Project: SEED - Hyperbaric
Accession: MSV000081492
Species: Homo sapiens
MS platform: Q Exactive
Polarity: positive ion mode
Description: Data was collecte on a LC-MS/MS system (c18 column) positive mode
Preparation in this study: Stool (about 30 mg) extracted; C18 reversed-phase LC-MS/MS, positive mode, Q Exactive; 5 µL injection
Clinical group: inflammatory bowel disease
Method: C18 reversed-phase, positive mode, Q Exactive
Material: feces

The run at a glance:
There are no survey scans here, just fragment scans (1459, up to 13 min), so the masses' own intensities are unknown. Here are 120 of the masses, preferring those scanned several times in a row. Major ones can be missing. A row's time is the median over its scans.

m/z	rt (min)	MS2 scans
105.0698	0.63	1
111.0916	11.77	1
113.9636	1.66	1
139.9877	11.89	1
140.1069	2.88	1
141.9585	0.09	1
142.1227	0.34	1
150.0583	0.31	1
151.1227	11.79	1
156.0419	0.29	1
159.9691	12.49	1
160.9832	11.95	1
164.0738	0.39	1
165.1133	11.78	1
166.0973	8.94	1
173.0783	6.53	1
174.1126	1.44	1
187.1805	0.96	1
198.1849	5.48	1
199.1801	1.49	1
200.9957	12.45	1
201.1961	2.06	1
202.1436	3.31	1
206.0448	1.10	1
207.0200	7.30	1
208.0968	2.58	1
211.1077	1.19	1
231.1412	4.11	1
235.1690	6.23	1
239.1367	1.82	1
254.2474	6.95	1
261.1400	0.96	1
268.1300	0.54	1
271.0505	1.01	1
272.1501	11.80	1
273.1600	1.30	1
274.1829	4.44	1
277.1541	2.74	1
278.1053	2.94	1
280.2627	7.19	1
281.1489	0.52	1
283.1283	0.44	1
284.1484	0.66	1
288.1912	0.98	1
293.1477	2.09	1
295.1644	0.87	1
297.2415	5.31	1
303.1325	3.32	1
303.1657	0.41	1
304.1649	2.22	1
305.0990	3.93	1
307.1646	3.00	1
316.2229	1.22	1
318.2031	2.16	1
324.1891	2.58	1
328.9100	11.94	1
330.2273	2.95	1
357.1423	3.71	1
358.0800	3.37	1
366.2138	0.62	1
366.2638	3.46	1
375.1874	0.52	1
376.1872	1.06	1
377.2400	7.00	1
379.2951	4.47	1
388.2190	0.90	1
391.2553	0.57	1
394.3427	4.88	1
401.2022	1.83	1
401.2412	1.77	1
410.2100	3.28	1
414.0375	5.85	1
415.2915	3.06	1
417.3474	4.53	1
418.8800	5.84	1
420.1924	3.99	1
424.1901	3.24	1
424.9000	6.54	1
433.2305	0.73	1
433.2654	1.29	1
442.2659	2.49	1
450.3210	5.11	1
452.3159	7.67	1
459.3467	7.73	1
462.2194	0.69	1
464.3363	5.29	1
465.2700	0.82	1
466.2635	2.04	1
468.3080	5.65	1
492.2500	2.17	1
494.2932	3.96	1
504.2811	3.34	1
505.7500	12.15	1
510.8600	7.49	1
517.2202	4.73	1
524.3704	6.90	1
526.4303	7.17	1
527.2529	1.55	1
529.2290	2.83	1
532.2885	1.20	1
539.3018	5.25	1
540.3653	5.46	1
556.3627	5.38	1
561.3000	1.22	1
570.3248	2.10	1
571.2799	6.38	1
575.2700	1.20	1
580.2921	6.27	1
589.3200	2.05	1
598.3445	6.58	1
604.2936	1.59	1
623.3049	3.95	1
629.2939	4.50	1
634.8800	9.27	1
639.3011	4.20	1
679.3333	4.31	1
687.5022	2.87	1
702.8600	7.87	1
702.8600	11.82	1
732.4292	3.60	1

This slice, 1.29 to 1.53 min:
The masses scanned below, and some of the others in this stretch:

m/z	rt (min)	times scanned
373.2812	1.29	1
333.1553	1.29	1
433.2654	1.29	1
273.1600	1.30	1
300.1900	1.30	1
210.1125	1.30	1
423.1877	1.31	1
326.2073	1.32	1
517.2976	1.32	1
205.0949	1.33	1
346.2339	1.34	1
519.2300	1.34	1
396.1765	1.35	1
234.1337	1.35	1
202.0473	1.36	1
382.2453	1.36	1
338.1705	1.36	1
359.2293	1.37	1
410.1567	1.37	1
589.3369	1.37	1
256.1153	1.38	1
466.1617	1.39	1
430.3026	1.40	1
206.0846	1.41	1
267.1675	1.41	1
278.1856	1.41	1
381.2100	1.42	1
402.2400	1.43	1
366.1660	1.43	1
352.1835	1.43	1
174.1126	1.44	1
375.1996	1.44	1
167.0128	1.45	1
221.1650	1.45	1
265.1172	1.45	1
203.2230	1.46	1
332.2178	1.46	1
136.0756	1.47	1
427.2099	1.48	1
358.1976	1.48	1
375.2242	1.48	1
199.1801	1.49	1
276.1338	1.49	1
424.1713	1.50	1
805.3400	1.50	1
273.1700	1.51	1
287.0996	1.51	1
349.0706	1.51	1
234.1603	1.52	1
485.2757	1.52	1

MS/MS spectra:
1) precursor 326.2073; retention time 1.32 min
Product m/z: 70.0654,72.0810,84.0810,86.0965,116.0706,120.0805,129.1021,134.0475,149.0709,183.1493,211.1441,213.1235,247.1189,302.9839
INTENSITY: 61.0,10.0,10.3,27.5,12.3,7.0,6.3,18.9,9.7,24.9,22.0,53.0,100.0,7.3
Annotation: The ion is C16H28N3O4+. Likely class: Polypeptides.
Peak assignments:
  213.1235 C10H17N2O3+
  211.1441 C11H19N2O2+
  183.1493 C10H19N2O+
  149.0709 C8H9N2O+
  134.0475 C7H6N2O+•
  129.1021 C6H13N2O+
  120.0805 C8H10N+
  116.0706 C5H10NO2+
  86.0965 C5H12N+
  84.0810 C5H10N+
  72.0810 C4H10N+
  70.0654 C4H8N+

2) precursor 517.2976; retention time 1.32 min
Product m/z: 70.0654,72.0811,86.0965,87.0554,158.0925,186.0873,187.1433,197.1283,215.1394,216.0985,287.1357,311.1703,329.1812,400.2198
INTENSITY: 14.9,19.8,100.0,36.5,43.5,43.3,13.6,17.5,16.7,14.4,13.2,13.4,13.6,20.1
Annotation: Likely formula C22H40N6O8 ([M+H]+, ion C22H41N6O8+). Likely class: Carboxylic acids and derivatives.
Chance of each structure for C22H40N6O8 [M+H]+:
  CC(C)CC(N)C(=O)NC(C(=O)NC(CC(N)=O)C(=O)NC(C)C(=O)NC(C(=O)O)C(C)C)C(C)O (in silico): 0.10
  not listed: 0.90
Peak assignments:
  400.2198 C17H30N5O6+
  329.1812 C14H25N4O5+
  287.1357 C11H19N4O5+
  216.0985 C8H14N3O4+
  215.1394 C10H19N2O3+
  197.1283 C10H17N2O2+
  187.1433 C9H19N2O2+
  186.0873 C7H12N3O3+
  158.0925 C6H12N3O2+
  87.0554 C3H7N2O+
  86.0965 C5H12N+
  72.0811 C4H10N+
  70.0654 C4H8N+

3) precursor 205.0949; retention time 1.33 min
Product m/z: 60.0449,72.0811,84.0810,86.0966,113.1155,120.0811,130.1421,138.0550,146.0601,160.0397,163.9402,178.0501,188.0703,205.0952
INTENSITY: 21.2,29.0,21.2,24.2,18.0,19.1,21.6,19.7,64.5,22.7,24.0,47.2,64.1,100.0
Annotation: The ion is C9H14N2NaO2+. Another ion of the same compound would help confirm this.
Peak assignments:
  205.0952 precursor
  146.0601 C9H8NO+
  138.0550 C7H8NO2+
  120.0811 C8H10N+
  86.0966 C5H12N+
  84.0810 C5H10N+
  72.0811 C4H10N+
  60.0449 C2H6NO+

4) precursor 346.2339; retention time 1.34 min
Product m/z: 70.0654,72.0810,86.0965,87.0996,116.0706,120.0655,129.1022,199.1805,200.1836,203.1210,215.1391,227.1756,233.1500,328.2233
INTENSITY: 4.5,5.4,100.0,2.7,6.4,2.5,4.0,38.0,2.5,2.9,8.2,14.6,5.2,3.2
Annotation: Tentatively Leu-Leu-Thr, CC(C)CC(N)C(=O)NC(CC(C)C)C(=O)NC(C(=O)O)C(C)O or a related isomer (C16H31N3O5, [M+H]+). Likely class: Polypeptides.
Peak assignments:
  233.1500 C10H21N2O4+
  227.1756 C12H23N2O2+
  215.1391 C10H19N2O3+
  199.1805 C11H23N2O+
  129.1022 C6H13N2O+
  116.0706 C5H10NO2+
  86.0965 C5H12N+
  72.0810 C4H10N+
  70.0654 C4H8N+

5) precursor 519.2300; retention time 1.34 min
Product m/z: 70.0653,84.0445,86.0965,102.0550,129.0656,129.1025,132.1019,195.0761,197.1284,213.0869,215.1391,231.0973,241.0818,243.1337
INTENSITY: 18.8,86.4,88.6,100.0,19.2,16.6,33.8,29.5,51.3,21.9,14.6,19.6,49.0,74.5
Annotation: Likely formula C21H34N4O11 ([M+H]+, ion C21H35N4O11+).
Chance of each structure for C21H34N4O11 [M+H]+:
  CC(C)CC(NC(=O)C(CCC(=O)O)NC(=O)C(CCC(=O)O)NC(=O)C(N)CCC(=O)O)C(=O)O (in silico): 0.09
  CCC(C)C(NC(=O)C(CCC(=O)O)NC(=O)C(CCC(=O)O)NC(=O)C(N)CCC(=O)O)C(=O)O (in silico): 0.06
  not listed: 0.85
Peak assignments:
  243.1337 C11H19N2O4+
  241.0818 C10H13N2O5+
  231.0973 C9H15N2O5+
  215.1391 C10H19N2O3+
  213.0869 C9H13N2O4+
  197.1284 C10H17N2O2+
  195.0761 C9H11N2O3+
  132.1019 C6H14NO2+
  129.1025 C6H13N2O+
  129.0656 C5H9N2O2+
  102.0550 C4H8NO2+
  86.0965 C5H12N+
  84.0445 C4H6NO+
  70.0653 C4H8N+

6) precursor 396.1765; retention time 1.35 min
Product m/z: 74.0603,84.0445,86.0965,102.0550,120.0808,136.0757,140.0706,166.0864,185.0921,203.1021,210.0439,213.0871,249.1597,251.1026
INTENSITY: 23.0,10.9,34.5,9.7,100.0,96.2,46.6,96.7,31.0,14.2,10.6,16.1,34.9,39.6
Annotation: Likely formula C18H25N3O7 ([M+H]+, ion C18H26N3O7+).
Chance of each structure for C18H25N3O7 [M+H]+:
  Asp-Tyr-Val, CC(C)C(NC(=O)C(Cc1ccc(O)cc1)NC(=O)C(N)CC(=O)O)C(=O)O: 0.13
  not listed: 0.87
Peak assignments:
  251.1026 C12H15N2O4+
  249.1597 C14H21N2O2+
  213.0871 C9H13N2O4+
  203.1021 C8H15N2O4+
  185.0921 C8H13N2O3+
  166.0864 C9H12NO2+
  140.0706 C7H10NO2+
  136.0757 C8H10NO+
  120.0808 C8H10N+
  102.0550 C4H8NO2+
  86.0965 C5H12N+
  84.0445 C4H6NO+
  74.0603 C3H8NO+

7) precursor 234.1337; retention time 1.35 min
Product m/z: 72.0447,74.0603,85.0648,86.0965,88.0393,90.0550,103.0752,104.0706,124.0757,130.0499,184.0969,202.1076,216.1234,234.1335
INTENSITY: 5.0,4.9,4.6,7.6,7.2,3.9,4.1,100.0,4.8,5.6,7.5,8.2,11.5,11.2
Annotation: [M+H]+ of C10H19NO5; best candidate, uncertain: Methyl pantothenate, COC(=O)CCNC(=O)C(O)C(C)(C)CO. Likely class: Carboxylic acids and derivatives.
Chance of each structure for C10H19NO5 [M+H]+:
  Methyl pantothenate, COC(=O)CCNC(=O)C(O)C(C)(C)CO: 0.65
  not listed: 0.35
Peak assignments:
  234.1335 precursor
  216.1234 C10H18NO4+
  202.1076 C9H16NO4+
  184.0969 C9H14NO3+
  130.0499 C5H8NO3+
  124.0757 C7H10NO+
  104.0706 C4H10NO2+
  103.0752 C5H11O2+
  88.0393 C3H6NO2+
  86.0965 C5H12N+
  85.0648 C5H9O+
  74.0603 C3H8NO+
  72.0447 C3H6NO+

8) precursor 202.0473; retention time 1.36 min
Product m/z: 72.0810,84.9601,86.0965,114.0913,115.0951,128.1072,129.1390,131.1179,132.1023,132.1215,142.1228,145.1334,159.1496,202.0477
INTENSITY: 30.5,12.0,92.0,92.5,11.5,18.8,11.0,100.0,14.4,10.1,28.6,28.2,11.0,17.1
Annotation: The ion is C9H9NNaO3+. Another ion of the same compound would help confirm this. Much of the strong signal is not assigned to this ion.

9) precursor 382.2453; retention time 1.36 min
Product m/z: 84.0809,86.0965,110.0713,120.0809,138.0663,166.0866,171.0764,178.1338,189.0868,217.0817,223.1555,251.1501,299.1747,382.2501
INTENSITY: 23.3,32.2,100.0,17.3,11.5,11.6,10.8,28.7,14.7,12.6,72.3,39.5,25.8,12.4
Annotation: Tentatively CCC(C)C(NC(=O)C(Cc1cnc[nH]1)NC(=O)C(N)CC(C)C)C(=O)O or a related isomer (C18H31N5O4, [M+H]+). Likely class: Polypeptides.
Peak assignments:
  251.1501 C12H19N4O2+
  223.1555 C11H19N4O+
  189.0868 C7H13N2O4+
  178.1338 C10H16N3+
  171.0764 C7H11N2O3+
  166.0866 C9H12NO2+
  138.0663 C6H8N3O+
  120.0809 C8H10N+
  110.0713 C5H8N3+
  86.0965 C5H12N+
  84.0809 C5H10N+

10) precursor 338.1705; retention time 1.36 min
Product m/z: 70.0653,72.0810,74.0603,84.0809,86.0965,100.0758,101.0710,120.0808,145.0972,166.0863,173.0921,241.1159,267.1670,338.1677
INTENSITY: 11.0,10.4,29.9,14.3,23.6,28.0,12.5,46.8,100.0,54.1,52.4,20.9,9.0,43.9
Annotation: Tentatively Ala-Thr-Phe, CC(N)C(=O)NC(C(=O)NC(Cc1ccccc1)C(=O)O)C(C)O or a related isomer (C16H23N3O5, [M+H]+).
Peak assignments:
  338.1677 precursor
  173.0921 C7H13N2O3+
  166.0863 C9H12NO2+
  145.0972 C6H13N2O2+
  120.0808 C8H10N+
  101.0710 C4H9N2O+
  100.0758 C5H10NO+
  86.0965 C5H12N+
  84.0809 C5H10N+
  74.0603 C3H8NO+
  72.0810 C4H10N+
  70.0653 C4H8N+

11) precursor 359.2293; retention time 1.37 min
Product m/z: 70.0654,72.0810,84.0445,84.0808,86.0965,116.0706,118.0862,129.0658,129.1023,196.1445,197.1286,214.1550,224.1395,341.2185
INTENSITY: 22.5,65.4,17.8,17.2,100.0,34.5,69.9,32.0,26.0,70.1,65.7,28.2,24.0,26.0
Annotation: Likely formula C16H30N4O5 ([M+H]+, ion C16H31N4O5+).
Chance of each structure for C16H30N4O5 [M+H]+:
  Gln-Leu-Val, CC(C)CC(NC(=O)C(N)CCC(N)=O)C(=O)NC(C(=O)O)C(C)C: 0.12
  Gln-Ile-Val, CCC(C)C(NC(=O)C(N)CCC(N)=O)C(=O)NC(C(=O)O)C(C)C: 0.08
  not listed: 0.80
Peak assignments:
  341.2185 C16H29N4O4+
  224.1395 C11H18N3O2+
  214.1550 C10H20N3O2+
  197.1286 C10H17N2O2+
  196.1445 C10H18N3O+
  129.1023 C6H13N2O+
  129.0658 C5H9N2O2+
  118.0862 C5H12NO2+
  116.0706 C5H10NO2+
  86.0965 C5H12N+
  84.0808 C5H10N+
  84.0445 C4H6NO+
  72.0810 C4H10N+
  70.0654 C4H8N+

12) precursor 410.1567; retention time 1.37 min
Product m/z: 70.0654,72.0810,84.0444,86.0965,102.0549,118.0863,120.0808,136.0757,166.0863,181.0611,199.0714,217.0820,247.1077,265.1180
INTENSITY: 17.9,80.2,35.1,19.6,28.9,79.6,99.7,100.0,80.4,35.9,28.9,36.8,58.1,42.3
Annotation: Likely Glu-Asp-Phe, NC(CCC(=O)O)C(=O)NC(CC(=O)O)C(=O)NC(Cc1ccccc1)C(=O)O or a close isomer (C18H23N3O8, [M+H]+). Likely class: Polypeptides.
Peak assignments:
  265.1180 C13H17N2O4+
  247.1077 C13H15N2O3+
  217.0820 C8H13N2O5+
  199.0714 C8H11N2O4+
  181.0611 C8H9N2O3+
  166.0863 C9H12NO2+
  136.0757 C8H10NO+
  120.0808 C8H10N+
  118.0863 C5H12NO2+
  102.0549 C4H8NO2+
  86.0965 C5H12N+
  84.0444 C4H6NO+
  72.0810 C4H10N+
  70.0654 C4H8N+

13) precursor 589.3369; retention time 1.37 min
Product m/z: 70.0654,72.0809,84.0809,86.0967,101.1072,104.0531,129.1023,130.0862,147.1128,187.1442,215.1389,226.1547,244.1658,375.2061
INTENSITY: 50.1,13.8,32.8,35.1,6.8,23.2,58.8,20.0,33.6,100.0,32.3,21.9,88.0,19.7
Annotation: Likely formula C26H48N6O7S ([M+H]+, ion C26H49N6O7S+). Likely class: Polypeptides.
Peak assignments:
  375.2061 C16H31N4O4S+
  244.1658 C11H22N3O3+
  226.1547 C11H20N3O2+
  215.1389 C10H19N2O3+
  187.1442 C9H19N2O2+
  147.1128 C6H15N2O2+
  130.0862 C6H12NO2+
  129.1023 C6H13N2O+
  104.0531 C4H10NS+
  101.1072 C5H13N2+
  86.0967 C5H12N+
  84.0809 C5H10N+
  72.0809 C4H10N+
  70.0654 C4H8N+

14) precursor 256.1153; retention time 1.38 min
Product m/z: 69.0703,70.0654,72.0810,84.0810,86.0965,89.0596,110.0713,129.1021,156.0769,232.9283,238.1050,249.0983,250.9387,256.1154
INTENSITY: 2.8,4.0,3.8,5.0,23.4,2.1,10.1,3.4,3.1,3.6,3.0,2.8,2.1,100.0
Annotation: Elutes with scan 7, and together they fit one molecule, C10H19NO5, as [M+H]+ there and [M+Na]+ here. [M+Na]+ of C10H19NO5; best candidate, uncertain: Methyl pantothenate, COC(=O)CCNC(=O)C(O)C(C)(C)CO. Likely class: Carboxylic acids and derivatives. Another ion of the same compound would help confirm this.
Peak assignments:
  256.1154 precursor
  238.1050 C10H17NNaO4+
  89.0596 C4H9O2+
  86.0965 C5H12N+
  84.0810 C5H10N+
  72.0810 C4H10N+
  70.0654 C4H8N+
  69.0703 C5H9+

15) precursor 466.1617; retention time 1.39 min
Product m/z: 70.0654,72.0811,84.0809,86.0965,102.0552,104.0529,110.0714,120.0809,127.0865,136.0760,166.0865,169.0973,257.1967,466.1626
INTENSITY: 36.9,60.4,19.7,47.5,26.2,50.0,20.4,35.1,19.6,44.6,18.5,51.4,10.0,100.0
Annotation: Formula candidates: C19H29N3NaO7S+ 0.26. By mass alone: 169.0973 C8H13N2O2+, 166.0865 C9H12NO2+, 136.0760 C8H10NO+, 127.0865 C6H11N2O+, 120.0809 C8H10N+, 110.0714 C5H8N3+, 102.0552 C4H8NO2+, 86.0965 C5H12N+, 84.0809 C5H10N+, 72.0811 C4H10N+, 70.0654 C4H8N+.

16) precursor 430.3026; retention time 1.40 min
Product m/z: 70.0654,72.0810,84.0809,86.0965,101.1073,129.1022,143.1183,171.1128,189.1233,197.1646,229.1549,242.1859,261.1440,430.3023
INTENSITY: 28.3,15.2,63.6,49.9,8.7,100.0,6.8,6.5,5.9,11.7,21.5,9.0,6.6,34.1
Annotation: Likely formula C20H39N5O5 ([M+H]+, ion C20H40N5O5+).
Peak assignments:
  430.3023 precursor
  261.1440 C11H21N2O5+
  242.1859 C12H24N3O2+
  229.1549 C11H21N2O3+
  197.1646 C11H21N2O+
  189.1233 C8H17N2O3+
  171.1128 C8H15N2O2+
  143.1183 C7H15N2O+
  129.1022 C6H13N2O+
  101.1073 C5H13N2+
  86.0965 C5H12N+
  84.0809 C5H10N+
  72.0810 C4H10N+
  70.0654 C4H8N+

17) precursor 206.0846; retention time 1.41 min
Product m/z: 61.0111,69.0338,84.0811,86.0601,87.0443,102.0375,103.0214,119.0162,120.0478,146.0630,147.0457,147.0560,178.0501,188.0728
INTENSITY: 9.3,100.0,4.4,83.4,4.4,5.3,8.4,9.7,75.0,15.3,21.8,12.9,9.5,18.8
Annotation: Likely formula C8H15NO3S ([M+H]+, ion C8H16NO3S+).
Peak assignments:
  146.0630 C6H12NOS+
  120.0478 C4H10NOS+
  119.0162 C4H7O2S+
  103.0214 C4H7OS+
  102.0375 C4H8NS+
  87.0443 C4H7O2+
  86.0601 C4H8NO+
  84.0811 C5H10N+
  69.0338 C4H5O+
  61.0111 C2H5S+

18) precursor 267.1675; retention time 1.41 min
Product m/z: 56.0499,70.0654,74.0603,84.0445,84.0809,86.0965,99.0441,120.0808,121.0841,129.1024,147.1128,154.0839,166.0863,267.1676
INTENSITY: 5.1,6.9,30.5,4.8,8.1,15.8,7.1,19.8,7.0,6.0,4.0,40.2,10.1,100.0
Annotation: Likely formula C12H24N2O3 ([M+Na]+, ion C12H24N2NaO3+). Likely class: Carboxylic acids and derivatives.
Chance of each structure for C12H24N2O3 [M+Na]+:
  Isoleucylisoleucine, CCC(C)C(N)C(=O)NC(C(=O)O)C(C)CC: 0.06
  H-Ile-Leu-OH, CCC(C)C(N)C(=O)NC(CC(C)C)C(=O)O: 0.04
  Leucylleucine, CC(C)CC(N)C(=O)NC(CC(C)C)C(=O)O: 0.04
  not listed: 0.86
Peak assignments:
  267.1676 precursor
  166.0863 C9H12NO2+
  154.0839 C6H13NNaO2+
  147.1128 C6H15N2O2+
  129.1024 C6H13N2O+
  120.0808 C8H10N+
  99.0441 C5H7O2+
  86.0965 C5H12N+
  84.0809 C5H10N+
  84.0445 C4H6NO+
  74.0603 C3H8NO+
  70.0654 C4H8N+
  56.0499 C3H6N+

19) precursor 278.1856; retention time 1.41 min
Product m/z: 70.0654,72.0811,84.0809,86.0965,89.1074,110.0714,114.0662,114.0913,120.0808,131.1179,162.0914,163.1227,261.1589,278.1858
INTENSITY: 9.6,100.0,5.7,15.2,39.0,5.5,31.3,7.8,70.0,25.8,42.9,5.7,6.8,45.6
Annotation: Likely 2-acetamido-N-(4-aminobutyl)-3-phenylpropanamide, CC(=O)NC(Cc1ccccc1)C(=O)NCCCCN (C15H23N3O2, [M+H]+). Likely class: Carboxylic acids and derivatives.
Chance of each structure for C15H23N3O2 [M+H]+:
  2-acetamido-N-(4-aminobutyl)-3-phenylpropanamide, CC(=O)NC(Cc1ccccc1)C(=O)NCCCCN: 0.73
  not listed: 0.27
Peak assignments:
  278.1858 precursor
  261.1589 C15H21N2O2+
  163.1227 C10H15N2+
  162.0914 C10H12NO+ (piece *C(Cc1ccccc1)NC(C)=O)
  131.1179 C6H15N2O+
  120.0808 C8H10N+ phenylalanine immonium
  114.0913 C6H12NO+
  114.0662 C4H8N3O+
  110.0714 C5H8N3+
  89.1074 C4H13N2+ (piece *NCCCCN)
  86.0965 C5H12N+
  84.0809 C5H10N+
  72.0811 C4H10N+ (piece *CCCCN)
  70.0654 C4H8N+

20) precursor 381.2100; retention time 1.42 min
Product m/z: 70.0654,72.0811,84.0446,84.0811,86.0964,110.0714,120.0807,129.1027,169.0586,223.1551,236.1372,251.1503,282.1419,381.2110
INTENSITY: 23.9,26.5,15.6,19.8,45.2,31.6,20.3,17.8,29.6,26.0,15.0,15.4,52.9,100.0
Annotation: Comes out with scan 11, and together they fit one molecule, C16H30N4O5, as [M+H]+ there and [M+Na]+ here. The ion is then C16H30N4NaO5+.
Chance of each structure for C16H30N4O5 [M+Na]+:
  Ile-Gln-Val, CCC(C)C(N)C(=O)NC(CCC(N)=O)C(=O)NC(C(=O)O)C(C)C: 0.14
  Leu-Gln-Val, CC(C)CC(N)C(=O)NC(CCC(N)=O)C(=O)NC(C(=O)O)C(C)C: 0.03
  not listed: 0.83
Peak assignments:
  381.2110 precursor
  282.1419 C11H21N3NaO4+
  251.1503 C12H19N4O2+
  236.1372 C10H19N3NaO2+
  223.1551 C11H19N4O+
  169.0586 C5H10N2NaO3+
  129.1027 C6H13N2O+
  120.0807 C8H10N+
  110.0714 C5H8N3+
  86.0964 C5H12N+
  84.0811 C5H10N+
  84.0446 C4H6NO+
  72.0811 C4H10N+
  70.0654 C4H8N+

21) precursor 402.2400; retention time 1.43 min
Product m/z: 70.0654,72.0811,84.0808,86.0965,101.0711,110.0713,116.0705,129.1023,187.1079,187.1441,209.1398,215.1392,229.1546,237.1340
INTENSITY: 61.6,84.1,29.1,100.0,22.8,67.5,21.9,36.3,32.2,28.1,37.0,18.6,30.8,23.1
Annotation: By mass alone: 129.1023 C6H13N2O+, 116.0705 C5H10NO2+, 110.0713 C5H8N3+, 101.0711 C4H9N2O+, 86.0965 C5H12N+, 84.0808 C5H10N+, 72.0811 C4H10N+, 70.0654 C4H8N+.

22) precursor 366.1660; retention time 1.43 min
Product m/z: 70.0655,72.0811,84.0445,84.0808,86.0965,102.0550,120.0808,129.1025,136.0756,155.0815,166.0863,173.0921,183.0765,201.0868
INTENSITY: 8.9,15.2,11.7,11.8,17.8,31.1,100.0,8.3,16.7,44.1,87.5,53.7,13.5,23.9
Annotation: Likely Glu-Ala-Phe, CC(NC(=O)C(N)CCC(=O)O)C(=O)NC(Cc1ccccc1)C(=O)O or a close isomer (C17H23N3O6, [M+H]+). Likely class: Polypeptides.
Peak assignments:
  201.0868 C8H13N2O4+
  183.0765 C8H11N2O3+
  173.0921 C7H13N2O3+
  166.0863 C9H12NO2+
  155.0815 C7H11N2O2+
  136.0756 C8H10NO+
  129.1025 C6H13N2O+
  120.0808 C8H10N+
  102.0550 C4H8NO2+
  86.0965 C5H12N+
  84.0808 C5H10N+
  84.0445 C4H6NO+
  72.0811 C4H10N+
  70.0655 C4H8N+

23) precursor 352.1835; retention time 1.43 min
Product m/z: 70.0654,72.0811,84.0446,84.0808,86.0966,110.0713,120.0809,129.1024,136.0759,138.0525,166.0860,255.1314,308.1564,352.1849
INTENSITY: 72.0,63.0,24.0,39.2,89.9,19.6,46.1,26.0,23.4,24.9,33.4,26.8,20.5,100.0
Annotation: Likely formula C15H27N3O5 ([M+Na]+, ion C15H27N3NaO5+).
Peak assignments:
  352.1849 precursor
  255.1314 C10H20N2NaO4+
  166.0860 C9H12NO2+
  138.0525 C5H9NNaO2+
  136.0759 C8H10NO+
  129.1024 C6H13N2O+
  120.0809 C8H10N+
  110.0713 C5H8N3+
  86.0966 C5H12N+
  84.0808 C5H10N+
  84.0446 C4H6NO+
  72.0811 C4H10N+
  70.0654 C4H8N+

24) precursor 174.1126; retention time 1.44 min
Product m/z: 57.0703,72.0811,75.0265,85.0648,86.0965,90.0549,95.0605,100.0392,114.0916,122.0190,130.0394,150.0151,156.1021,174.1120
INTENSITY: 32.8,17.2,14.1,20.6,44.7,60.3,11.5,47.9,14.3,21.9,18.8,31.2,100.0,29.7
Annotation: Likely formula C8H15NO3 ([M+H]+, ion C8H16NO3+). This scan alone may not settle the call.
Peak assignments:
  174.1120 precursor
  156.1021 C8H14NO2+
  114.0916 C6H12NO+
  100.0392 C4H6NO2+
  90.0549 C3H8NO2+
  86.0965 C5H12N+
  85.0648 C5H9O+
  72.0811 C4H10N+
  57.0703 C4H9+

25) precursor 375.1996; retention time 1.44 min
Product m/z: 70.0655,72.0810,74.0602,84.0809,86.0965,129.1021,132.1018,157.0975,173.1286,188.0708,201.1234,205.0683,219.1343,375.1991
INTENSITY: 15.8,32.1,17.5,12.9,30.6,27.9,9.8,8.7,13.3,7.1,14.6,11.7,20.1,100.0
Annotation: By mass alone: 173.1286 C8H17N2O2+, 157.0975 C7H13N2O2+, 132.1018 C6H14NO2+, 129.1021 C6H13N2O+, 86.0965 C5H12N+, 84.0809 C5H10N+, 74.0602 C3H8NO+, 72.0810 C4H10N+, 70.0655 C4H8N+.

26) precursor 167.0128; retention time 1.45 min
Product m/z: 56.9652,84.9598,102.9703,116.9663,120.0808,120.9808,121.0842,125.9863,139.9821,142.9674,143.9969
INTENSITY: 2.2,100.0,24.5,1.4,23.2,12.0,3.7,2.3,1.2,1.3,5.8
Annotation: Probably not a sample metabolite as such: calcium adduct ion, CaC5H7N2O2+.

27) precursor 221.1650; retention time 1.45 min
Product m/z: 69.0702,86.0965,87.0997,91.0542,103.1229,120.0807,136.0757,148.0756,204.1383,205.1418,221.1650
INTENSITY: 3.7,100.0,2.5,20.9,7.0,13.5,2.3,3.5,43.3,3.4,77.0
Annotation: Likely formula C13H20N2O ([M+H]+, ion C13H21N2O+). Likely class: Benzene and substituted derivatives.
Chance of each structure for C13H20N2O [M+H]+:
  N-(5-aminopentyl)-2-phenylacetamide, NCCCCCNC(=O)Cc1ccccc1 (in silico): 0.23
  not listed: 0.77
Peak assignments:
  221.1650 precursor
  204.1383 C13H18NO+
  120.0807 C8H10N+
  103.1229 C5H15N2+
  91.0542 C7H7+
  86.0965 C5H12N+

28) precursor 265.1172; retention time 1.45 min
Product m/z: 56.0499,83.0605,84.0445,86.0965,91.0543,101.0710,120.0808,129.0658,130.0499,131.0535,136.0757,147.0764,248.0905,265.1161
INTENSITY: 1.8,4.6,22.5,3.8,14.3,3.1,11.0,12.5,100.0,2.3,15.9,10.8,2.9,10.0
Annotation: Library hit: Phenylacetylglutamine; C13H16N2O4; [M+H]+; NC(=O)CCC(NC(=O)Cc1ccccc1)C(=O)O. Regioisomers cannot be ruled out by MS2. Class: Carboxylic acids and derivatives.
Peak assignments:
  265.1161 precursor
  147.0764 C5H11N2O3+ (piece *NC(CCC(N)=O)C(=O)O)
  136.0757 C8H10NO+ (piece *NC(=O)Cc1ccccc1)
  130.0499 C5H8NO3+ (piece *C(CCC(N)=O)C(=O)O)
  129.0658 C5H9N2O2+
  101.0710 C4H9N2O+
  91.0543 C7H7+ benzyl/tropylium
  84.0445 C4H6NO+
  83.0605 C4H7N2+

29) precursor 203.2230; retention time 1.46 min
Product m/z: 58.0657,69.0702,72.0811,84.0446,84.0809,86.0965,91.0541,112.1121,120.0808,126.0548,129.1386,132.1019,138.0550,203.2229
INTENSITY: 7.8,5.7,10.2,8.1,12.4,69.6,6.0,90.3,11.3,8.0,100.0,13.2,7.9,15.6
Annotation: Likely Spermine, NCCCNCCCCNCCCN or a close isomer (C10H26N4, [M+H]+). Likely class: Organonitrogen compounds.
Chance of each structure for C10H26N4 [M+H]+:
  Spermine, NCCCNCCCCNCCCN: 0.47
  not listed: 0.53
Peak assignments:
  203.2229 precursor
  129.1386 C7H17N2+
  91.0541 C7H7+
  86.0965 C5H12N+
  84.0809 C5H10N+
  72.0811 C4H10N+
  69.0702 C5H9+
  58.0657 C3H8N+

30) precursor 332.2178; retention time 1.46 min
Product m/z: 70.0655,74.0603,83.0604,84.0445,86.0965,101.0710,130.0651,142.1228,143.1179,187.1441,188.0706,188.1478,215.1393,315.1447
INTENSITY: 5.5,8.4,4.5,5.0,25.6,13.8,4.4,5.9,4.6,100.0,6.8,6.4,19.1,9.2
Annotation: Likely formula C15H29N3O5 ([M+H]+, ion C15H30N3O5+). Likely class: Carboxylic acids and derivatives.
Chance of each structure for C15H29N3O5 [M+H]+:
  Thr-Leu-Val, CC(C)CC(NC(=O)C(N)C(C)O)C(=O)NC(C(=O)O)C(C)C: 0.16
  Thr-Ile-Val, CCC(C)C(NC(=O)C(N)C(C)O)C(=O)NC(C(=O)O)C(C)C: 0.11
  not listed: 0.73
Peak assignments:
  215.1393 C10H19N2O3+
  187.1441 C9H19N2O2+
  143.1179 C7H15N2O+
  142.1228 C8H16NO+
  130.0651 C9H8N+
  101.0710 C4H9N2O+
  86.0965 C5H12N+
  84.0445 C4H6NO+
  83.0604 C4H7N2+
  74.0603 C3H8NO+
  70.0655 C4H8N+

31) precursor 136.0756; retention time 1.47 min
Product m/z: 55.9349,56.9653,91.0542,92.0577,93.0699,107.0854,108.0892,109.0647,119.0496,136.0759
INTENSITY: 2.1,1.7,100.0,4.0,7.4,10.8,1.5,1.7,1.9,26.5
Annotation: The ion is C8H10NO+.
Peak assignments:
  136.0759 precursor
  93.0699 C7H9+
  91.0542 C7H7+

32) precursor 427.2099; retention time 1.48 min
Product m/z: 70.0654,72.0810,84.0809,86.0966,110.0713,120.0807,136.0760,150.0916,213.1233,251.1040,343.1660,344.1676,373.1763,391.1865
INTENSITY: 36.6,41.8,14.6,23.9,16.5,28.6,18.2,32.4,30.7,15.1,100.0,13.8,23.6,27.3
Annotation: By mass alone: 150.0916 C9H12NO+, 136.0760 C8H10NO+, 120.0807 C8H10N+, 110.0713 C5H8N3+, 86.0966 C5H12N+, 84.0809 C5H10N+, 72.0810 C4H10N+, 70.0654 C4H8N+.

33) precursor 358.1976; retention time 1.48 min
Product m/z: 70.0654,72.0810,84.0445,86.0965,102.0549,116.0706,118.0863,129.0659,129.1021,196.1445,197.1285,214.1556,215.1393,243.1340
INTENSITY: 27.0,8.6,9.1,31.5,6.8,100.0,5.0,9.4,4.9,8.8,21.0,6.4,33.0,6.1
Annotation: Tentatively Glu-Ile-Pro, CCC(C)C(NC(=O)C(N)CCC(=O)O)C(=O)N1CCCC1C(=O)O or a related isomer (C16H27N3O6, [M+H]+). Likely class: Carboxylic acids and derivatives.
Chance of each structure for C16H27N3O6 [M+H]+:
  Glu-Ile-Pro, CCC(C)C(NC(=O)C(N)CCC(=O)O)C(=O)N1CCCC1C(=O)O: 0.24
  Glu-Leu-Pro, CC(C)CC(NC(=O)C(N)CCC(=O)O)C(=O)N1CCCC1C(=O)O: 0.11
  not listed: 0.65
Peak assignments:
  243.1340 C11H19N2O4+
  215.1393 C10H19N2O3+
  214.1556 C10H20N3O2+
  197.1285 C10H17N2O2+
  196.1445 C10H18N3O+
  129.1021 C6H13N2O+
  129.0659 C5H9N2O2+
  118.0863 C5H12NO2+
  116.0706 C5H10NO2+
  102.0549 C4H8NO2+
  86.0965 C5H12N+
  84.0445 C4H6NO+
  72.0810 C4H10N+
  70.0654 C4H8N+

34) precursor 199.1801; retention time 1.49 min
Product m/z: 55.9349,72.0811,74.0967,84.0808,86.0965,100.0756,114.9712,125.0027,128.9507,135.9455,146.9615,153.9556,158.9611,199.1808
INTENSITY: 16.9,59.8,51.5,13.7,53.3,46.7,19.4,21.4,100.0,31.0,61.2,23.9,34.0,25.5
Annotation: Tentative composition C11H23N2O+. Possibly formed in the source. Much of the strong signal is not assigned to this ion.

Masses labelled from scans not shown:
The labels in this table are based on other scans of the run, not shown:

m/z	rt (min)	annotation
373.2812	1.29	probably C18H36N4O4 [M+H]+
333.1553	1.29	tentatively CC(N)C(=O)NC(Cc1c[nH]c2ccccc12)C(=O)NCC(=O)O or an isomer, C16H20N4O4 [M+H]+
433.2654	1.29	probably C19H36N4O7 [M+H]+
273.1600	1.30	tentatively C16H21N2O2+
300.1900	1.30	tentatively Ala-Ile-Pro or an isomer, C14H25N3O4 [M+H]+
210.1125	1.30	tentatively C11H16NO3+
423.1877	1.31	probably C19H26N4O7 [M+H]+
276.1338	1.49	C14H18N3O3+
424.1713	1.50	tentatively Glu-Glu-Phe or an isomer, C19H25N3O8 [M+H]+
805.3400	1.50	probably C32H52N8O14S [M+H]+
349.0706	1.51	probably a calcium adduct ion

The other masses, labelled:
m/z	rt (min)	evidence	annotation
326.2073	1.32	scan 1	C16H28N3O4+
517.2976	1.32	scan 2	probably C22H40N6O8 [M+H]+
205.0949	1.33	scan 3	probably C9H14N2NaO2+
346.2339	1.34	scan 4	tentatively Leu-Leu-Thr or an isomer, C16H31N3O5 [M+H]+
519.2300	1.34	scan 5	probably C21H34N4O11 [M+H]+
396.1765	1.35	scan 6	probably C18H25N3O7 [M+H]+
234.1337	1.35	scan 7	tentatively Methyl pantothenate, C10H19NO5 [M+H]+
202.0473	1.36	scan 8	probably C9H9NNaO3+ (the spectrum may be mixed)
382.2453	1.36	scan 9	tentatively CCC(C)C(NC(=O)C(Cc1cnc[nH]1)NC(=O)C(N)CC(C)C)C(=O)O or an isomer, C18H31N5O4 [M+H]+
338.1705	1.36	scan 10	tentatively Ala-Thr-Phe or an isomer, C16H23N3O5 [M+H]+
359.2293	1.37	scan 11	probably C16H30N4O5 [M+H]+
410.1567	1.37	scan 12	likely Glu-Asp-Phe or an isomer, C18H23N3O8 [M+H]+
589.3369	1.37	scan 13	probably C26H48N6O7S [M+H]+
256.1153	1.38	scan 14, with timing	probably [M+Na]+ of the molecule that gives 234.1337 (tentatively Methyl pantothenate)
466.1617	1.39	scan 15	no label
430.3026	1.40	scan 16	probably C20H39N5O5 [M+H]+
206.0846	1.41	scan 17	probably C8H15NO3S [M+H]+
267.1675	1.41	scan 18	probably C12H24N2O3 [M+Na]+
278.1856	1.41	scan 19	likely 2-acetamido-N-(4-aminobutyl)-3-phenylpropanamide, C15H23N3O2 [M+H]+
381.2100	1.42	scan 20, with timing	probably [M+Na]+ of the molecule that gives 359.2293 (C16H30N4O5)
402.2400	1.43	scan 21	no label
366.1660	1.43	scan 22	likely Glu-Ala-Phe or an isomer, C17H23N3O6 [M+H]+
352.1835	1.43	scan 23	probably C15H27N3O5 [M+Na]+
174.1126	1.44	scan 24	probably C8H15NO3 [M+H]+
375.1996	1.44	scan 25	no label
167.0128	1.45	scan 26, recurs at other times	probably a calcium adduct ion (perhaps background, or a peak's tail)
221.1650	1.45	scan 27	probably C13H20N2O [M+H]+
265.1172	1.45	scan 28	putatively Phenylacetylglutamine, C13H16N2O4 [M+H]+
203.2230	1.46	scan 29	likely Spermine or an isomer, C10H26N4 [M+H]+
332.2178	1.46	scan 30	probably C15H29N3O5 [M+H]+
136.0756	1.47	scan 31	C8H10NO+
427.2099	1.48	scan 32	no label
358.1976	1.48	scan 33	tentatively Glu-Ile-Pro or an isomer, C16H27N3O6 [M+H]+
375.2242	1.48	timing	probably [M+NH4]+ of the molecule that gives 358.1976 (tentatively Glu-Ile-Pro or an isomer)
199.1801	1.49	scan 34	tentatively C11H23N2O+ (the spectrum may be mixed)
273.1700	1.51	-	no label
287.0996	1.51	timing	probably [M+Na]+ of the molecule that gives 265.1172 (putatively Phenylacetylglutamine)
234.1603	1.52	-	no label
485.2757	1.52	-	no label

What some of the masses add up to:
- At 1.35 min, 2 masses probably come from one molecule, tentatively Methyl pantothenate (C10H19NO5): 234.1337 [M+H]+ and 256.1153 [M+Na]+.
- At 1.37 min, 2 masses probably come from one molecule, C16H30N4O5: 359.2293 [M+H]+ and 381.2100 [M+Na]+.
- At 1.45 min, 2 masses probably come from one molecule, putatively Phenylacetylglutamine (C13H16N2O4): 265.1172 [M+H]+ and 287.0996 [M+Na]+.
- At 1.48 min, 2 masses probably come from one molecule, tentatively Glu-Ile-Pro or an isomer (C16H27N3O6): 358.1976 [M+H]+ and 375.2242 [M+NH4]+.